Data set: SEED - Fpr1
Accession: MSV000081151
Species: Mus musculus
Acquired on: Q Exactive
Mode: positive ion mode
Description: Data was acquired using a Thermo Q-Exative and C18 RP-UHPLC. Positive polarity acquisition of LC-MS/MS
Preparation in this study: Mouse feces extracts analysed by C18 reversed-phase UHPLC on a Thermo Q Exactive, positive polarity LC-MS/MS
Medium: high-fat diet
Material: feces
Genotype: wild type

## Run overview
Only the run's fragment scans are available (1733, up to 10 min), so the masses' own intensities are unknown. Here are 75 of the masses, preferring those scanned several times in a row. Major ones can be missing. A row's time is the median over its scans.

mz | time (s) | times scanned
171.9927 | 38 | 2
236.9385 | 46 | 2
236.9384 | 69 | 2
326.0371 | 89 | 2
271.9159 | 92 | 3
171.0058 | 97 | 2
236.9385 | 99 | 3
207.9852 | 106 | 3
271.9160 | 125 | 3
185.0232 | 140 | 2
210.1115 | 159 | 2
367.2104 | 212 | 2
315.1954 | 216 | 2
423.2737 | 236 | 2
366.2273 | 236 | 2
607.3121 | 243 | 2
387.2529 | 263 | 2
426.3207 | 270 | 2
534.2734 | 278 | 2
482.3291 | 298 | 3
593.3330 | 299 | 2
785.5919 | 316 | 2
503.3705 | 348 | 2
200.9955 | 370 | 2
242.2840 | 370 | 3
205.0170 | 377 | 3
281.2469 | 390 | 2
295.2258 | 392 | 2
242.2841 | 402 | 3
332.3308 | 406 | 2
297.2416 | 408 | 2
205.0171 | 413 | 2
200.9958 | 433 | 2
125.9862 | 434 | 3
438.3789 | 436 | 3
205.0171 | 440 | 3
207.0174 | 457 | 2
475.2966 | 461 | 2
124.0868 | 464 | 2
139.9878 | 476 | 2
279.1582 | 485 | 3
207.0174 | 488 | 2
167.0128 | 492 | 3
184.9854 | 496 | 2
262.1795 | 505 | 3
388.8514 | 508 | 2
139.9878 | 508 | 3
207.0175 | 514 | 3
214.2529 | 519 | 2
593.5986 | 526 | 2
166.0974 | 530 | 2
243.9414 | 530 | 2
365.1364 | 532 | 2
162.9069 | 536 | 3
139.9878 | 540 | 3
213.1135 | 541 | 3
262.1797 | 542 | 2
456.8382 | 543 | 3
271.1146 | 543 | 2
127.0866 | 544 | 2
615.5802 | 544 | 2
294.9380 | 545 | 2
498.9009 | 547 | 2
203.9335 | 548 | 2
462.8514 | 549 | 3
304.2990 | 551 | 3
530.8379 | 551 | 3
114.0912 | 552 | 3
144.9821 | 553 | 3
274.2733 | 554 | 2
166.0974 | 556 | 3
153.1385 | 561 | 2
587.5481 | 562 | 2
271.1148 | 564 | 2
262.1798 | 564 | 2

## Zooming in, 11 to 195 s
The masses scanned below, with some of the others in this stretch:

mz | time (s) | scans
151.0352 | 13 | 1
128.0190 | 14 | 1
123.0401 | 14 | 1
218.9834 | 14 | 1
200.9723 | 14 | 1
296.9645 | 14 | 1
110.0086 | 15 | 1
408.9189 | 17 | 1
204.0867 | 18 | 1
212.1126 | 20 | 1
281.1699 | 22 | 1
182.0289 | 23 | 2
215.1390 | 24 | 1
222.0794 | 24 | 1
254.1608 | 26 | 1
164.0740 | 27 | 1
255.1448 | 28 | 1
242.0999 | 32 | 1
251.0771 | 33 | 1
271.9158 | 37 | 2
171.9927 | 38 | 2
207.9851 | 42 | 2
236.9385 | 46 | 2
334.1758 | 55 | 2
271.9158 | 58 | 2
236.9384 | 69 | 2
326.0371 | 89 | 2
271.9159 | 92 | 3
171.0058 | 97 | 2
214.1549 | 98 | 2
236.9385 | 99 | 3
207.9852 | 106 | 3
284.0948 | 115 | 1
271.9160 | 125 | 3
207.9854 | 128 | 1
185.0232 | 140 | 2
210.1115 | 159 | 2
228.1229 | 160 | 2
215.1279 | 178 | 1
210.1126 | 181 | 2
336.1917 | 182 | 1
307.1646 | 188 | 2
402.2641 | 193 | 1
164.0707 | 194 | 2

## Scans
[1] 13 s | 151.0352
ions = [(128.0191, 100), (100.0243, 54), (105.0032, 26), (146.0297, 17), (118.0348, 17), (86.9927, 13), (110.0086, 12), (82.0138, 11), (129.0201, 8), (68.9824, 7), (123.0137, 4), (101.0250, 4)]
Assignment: Probably not a sample metabolite as such: magnesium adduct ion, MgC5H7N2O2+.

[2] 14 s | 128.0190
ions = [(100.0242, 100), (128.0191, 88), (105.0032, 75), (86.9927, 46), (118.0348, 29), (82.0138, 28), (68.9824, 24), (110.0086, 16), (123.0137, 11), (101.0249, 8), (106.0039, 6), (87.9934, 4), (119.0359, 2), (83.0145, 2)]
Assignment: Probably not a sample metabolite as such: magnesium adduct ion, MgC3H6NO3+.

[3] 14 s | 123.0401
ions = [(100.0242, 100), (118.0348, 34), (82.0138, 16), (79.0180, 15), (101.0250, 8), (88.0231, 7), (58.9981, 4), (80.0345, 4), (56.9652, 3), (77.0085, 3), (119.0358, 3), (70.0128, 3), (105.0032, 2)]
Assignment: Probably not a sample metabolite as such: magnesium adduct ion, MgC4H7N2O+.

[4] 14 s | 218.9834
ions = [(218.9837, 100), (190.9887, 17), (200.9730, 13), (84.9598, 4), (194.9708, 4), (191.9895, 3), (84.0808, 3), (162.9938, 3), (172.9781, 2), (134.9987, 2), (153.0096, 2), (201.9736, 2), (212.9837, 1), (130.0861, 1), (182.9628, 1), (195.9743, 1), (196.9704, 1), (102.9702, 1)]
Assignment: Best ion formula, uncertain: C7H4N2NaO3S+. This spectrum alone may not be enough to confirm it.
Annotated peaks:
- 134.9987 C4H4N2NaS+ (loss of C3O3)
- 162.9938 C5H4N2NaOS+ (loss of C2O2)
- 190.9887 C6H4N2NaO2S+ (loss of CO)
- 218.9837 precursor

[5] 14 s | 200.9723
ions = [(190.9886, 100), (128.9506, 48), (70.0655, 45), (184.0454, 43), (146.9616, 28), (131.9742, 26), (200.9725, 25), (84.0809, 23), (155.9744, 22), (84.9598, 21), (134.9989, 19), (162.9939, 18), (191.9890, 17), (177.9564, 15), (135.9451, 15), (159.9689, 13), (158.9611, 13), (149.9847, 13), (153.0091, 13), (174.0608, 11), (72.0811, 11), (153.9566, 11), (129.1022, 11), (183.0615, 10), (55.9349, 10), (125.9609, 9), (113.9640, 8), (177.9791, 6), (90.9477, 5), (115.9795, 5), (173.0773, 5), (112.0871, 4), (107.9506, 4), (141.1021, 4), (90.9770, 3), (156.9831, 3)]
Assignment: Probably not a sample metabolite as such: iron adduct ion, FeC5H7NO4+. This scan alone may not settle the call.

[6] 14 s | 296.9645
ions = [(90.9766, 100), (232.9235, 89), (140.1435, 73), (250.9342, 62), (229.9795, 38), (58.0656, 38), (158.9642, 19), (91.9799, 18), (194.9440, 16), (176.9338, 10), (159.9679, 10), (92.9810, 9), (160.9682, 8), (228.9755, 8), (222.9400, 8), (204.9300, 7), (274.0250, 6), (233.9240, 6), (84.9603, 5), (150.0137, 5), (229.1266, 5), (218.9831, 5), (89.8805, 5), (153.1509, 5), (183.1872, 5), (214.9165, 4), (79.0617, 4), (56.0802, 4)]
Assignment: Likely inorganic or metal-containing ion.

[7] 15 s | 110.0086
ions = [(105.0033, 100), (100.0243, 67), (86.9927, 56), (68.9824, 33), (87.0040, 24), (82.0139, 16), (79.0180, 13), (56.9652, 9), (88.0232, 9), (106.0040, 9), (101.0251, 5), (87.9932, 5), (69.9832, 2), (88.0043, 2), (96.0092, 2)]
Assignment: Probably not a sample metabolite as such: magnesium adduct ion, MgC3H4NO2+.

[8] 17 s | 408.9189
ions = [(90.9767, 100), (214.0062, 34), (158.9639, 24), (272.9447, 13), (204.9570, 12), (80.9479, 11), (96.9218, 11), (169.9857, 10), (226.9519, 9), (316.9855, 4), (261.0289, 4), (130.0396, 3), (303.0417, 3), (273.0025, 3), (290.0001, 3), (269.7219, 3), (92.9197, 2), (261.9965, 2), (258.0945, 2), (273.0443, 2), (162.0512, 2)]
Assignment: Likely inorganic or metal-containing ion.

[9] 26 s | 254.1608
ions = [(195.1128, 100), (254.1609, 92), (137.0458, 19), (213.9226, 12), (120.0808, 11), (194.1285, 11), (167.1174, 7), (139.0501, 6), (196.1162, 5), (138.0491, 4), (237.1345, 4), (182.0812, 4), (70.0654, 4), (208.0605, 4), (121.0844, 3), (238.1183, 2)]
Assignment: Ion formula C11H20N5O2+; adduct and structure open. Class: Carboxylic acids and derivatives.
Annotated peaks:
- 70.0654 C4H8N+
- 120.0808 C8H10N+
- 137.0458 C5H5N4O+
- 167.1174 C9H15N2O+ (loss of C2H5N3O)
- 194.1285 C10H16N3O+ (loss of CH4N2O)
- 195.1128 C10H15N2O2+ (loss of CH5N3)
- 237.1345 C11H17N4O2+ (loss of NH3)
- 254.1609 precursor

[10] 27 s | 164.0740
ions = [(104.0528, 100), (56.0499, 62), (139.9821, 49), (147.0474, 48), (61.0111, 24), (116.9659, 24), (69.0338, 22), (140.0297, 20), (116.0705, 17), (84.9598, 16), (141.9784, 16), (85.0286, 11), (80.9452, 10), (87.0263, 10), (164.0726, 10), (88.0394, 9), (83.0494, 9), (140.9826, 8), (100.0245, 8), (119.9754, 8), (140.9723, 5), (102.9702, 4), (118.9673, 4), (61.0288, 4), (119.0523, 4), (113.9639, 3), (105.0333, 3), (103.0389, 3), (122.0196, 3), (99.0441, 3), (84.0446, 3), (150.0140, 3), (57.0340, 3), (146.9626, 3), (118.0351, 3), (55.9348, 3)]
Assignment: Ion formula C6H14NO2S+; adduct and structure open. Class: Carboxylic acids and derivatives.
Annotated peaks:
- 56.0499 C3H6N+
- 61.0111 C2H5S+
- 69.0338 C4H5O+
- 83.0494 C5H7O+
- 85.0286 C4H5O2+
- 87.0263 C4H7S+ (loss of C2H7NO2)
- 88.0394 C3H6NO2+ (loss of C3H8S)
- 104.0528 C4H10NS+ (loss of C2H4O2)
- 116.0705 C5H10NO2+ (loss of CH4S)
- 147.0474 C6H11O2S+ (loss of NH3)
- 164.0726 precursor

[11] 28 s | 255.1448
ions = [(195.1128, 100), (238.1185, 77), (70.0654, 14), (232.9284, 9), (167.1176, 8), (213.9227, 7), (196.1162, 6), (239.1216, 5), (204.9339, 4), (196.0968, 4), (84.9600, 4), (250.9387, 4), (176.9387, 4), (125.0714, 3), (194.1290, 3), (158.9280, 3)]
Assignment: Ion C11H19N4O3+, likely [M+H]+ of C11H18N4O3; structure open.
Annotated peaks:
- 70.0654 C4H8N+
- 167.1176 C9H15N2O+ (loss of C2H4N2O2)
- 195.1128 C10H15N2O2+ (loss of CH4N2O)
- 196.0968 C10H14NO3+ (loss of CH5N3)
- 238.1185 C11H16N3O3+ (loss of NH3)
Chance of each structure for C11H18N4O3 [M+H]+:
- NC(=O)NCCCC1NC(=O)C2CCCN2C1=O (in silico), p=20%
- none of these, p=80%

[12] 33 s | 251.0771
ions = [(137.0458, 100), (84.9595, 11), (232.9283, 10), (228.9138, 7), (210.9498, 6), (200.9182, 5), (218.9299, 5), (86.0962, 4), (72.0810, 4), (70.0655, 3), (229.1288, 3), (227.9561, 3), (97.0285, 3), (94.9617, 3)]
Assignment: Ion formula C10H11N4O4+; adduct and structure open.
Annotated peaks:
- 137.0458 C5H5N4O+

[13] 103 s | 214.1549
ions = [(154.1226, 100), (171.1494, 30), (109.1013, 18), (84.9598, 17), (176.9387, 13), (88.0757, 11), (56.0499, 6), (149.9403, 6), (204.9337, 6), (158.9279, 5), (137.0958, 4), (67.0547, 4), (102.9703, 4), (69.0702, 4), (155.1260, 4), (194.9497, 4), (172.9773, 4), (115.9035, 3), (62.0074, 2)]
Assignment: Best ion formula, uncertain: C10H20N3O2+.
Annotated peaks:
- 56.0499 C3H6N+
- 67.0547 C5H7+
- 88.0757 C4H10NO+
- 109.1013 C8H13+
- 137.0958 C9H13O+ (loss of CH7N3O)
- 154.1226 C9H16NO+ (loss of CH4N2O)
- 171.1494 C9H19N2O+ (loss of HNCO)
Chance of each structure for C10H19N3O2 [M+H]+:
- 2-[1-(aminomethyl)cyclohexyl]-N-carbamoylacetamide, NCC1(CC(=O)NC(N)=O)CCCCC1, p=12%
- 6-[(4S,5R)-5-methyl-2-oxoimidazolidin-4-yl]hexanamide, CC1NC(=O)NC1CCCCCC(N)=O, p=7%
- none of these, p=81%

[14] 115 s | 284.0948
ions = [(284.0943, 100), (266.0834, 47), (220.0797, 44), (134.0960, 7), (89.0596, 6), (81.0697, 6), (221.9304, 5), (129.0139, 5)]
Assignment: Level 4: C13H17NO4S | [M+H]+.
Annotated peaks:
- 81.0697 C6H9+
- 89.0596 C4H9O2+
- 134.0960 C9H12N+
- 220.0797 C12H14NOS+ (loss of CH2O2 + H2O)
- 266.0834 C13H16NO3S+ (loss of H2O)
- 284.0943 precursor

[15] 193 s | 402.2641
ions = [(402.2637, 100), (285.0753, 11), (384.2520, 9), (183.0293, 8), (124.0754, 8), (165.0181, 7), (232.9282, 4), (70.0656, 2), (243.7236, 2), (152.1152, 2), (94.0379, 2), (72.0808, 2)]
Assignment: Low-mass fragments fit 72.0808 C4H10N+, 70.0656 C4H8N+.

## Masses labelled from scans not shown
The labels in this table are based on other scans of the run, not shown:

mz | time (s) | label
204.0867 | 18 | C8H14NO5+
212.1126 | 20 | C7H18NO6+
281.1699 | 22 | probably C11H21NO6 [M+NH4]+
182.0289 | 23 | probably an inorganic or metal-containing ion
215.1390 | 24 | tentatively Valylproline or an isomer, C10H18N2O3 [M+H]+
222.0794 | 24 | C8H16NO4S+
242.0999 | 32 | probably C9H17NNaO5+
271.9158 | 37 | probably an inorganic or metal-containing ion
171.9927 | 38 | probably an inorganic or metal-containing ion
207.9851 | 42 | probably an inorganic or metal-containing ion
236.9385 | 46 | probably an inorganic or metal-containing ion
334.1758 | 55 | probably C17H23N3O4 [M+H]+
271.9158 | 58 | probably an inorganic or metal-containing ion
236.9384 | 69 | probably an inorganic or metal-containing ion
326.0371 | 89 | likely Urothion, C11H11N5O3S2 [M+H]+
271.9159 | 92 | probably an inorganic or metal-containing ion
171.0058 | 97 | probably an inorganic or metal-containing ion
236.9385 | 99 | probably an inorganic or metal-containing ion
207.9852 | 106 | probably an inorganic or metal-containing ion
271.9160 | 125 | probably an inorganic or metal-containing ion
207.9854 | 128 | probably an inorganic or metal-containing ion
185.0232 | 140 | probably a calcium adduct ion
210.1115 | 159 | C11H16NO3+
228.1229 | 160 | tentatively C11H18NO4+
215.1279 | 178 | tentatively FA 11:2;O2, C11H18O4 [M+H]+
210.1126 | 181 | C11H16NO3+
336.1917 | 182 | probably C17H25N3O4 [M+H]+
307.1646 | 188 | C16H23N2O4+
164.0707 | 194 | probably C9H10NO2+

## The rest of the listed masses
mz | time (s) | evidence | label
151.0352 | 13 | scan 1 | probably a magnesium adduct ion
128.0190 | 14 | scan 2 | probably a magnesium adduct ion
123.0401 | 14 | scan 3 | probably a magnesium adduct ion
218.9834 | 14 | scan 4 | tentatively C7H4N2NaO3S+
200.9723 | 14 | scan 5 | probably an iron adduct ion
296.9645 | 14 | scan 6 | probably an inorganic or metal-containing ion
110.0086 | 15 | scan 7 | probably a magnesium adduct ion
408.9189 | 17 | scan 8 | probably an inorganic or metal-containing ion
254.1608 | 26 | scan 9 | C11H20N5O2+
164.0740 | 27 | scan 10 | C6H14NO2S+
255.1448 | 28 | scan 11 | probably C11H18N4O3 [M+H]+
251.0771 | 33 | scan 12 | C10H11N4O4+
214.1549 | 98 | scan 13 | tentatively C10H20N3O2+
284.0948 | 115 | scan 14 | probably C13H17NO4S [M+H]+
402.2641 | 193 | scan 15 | unknown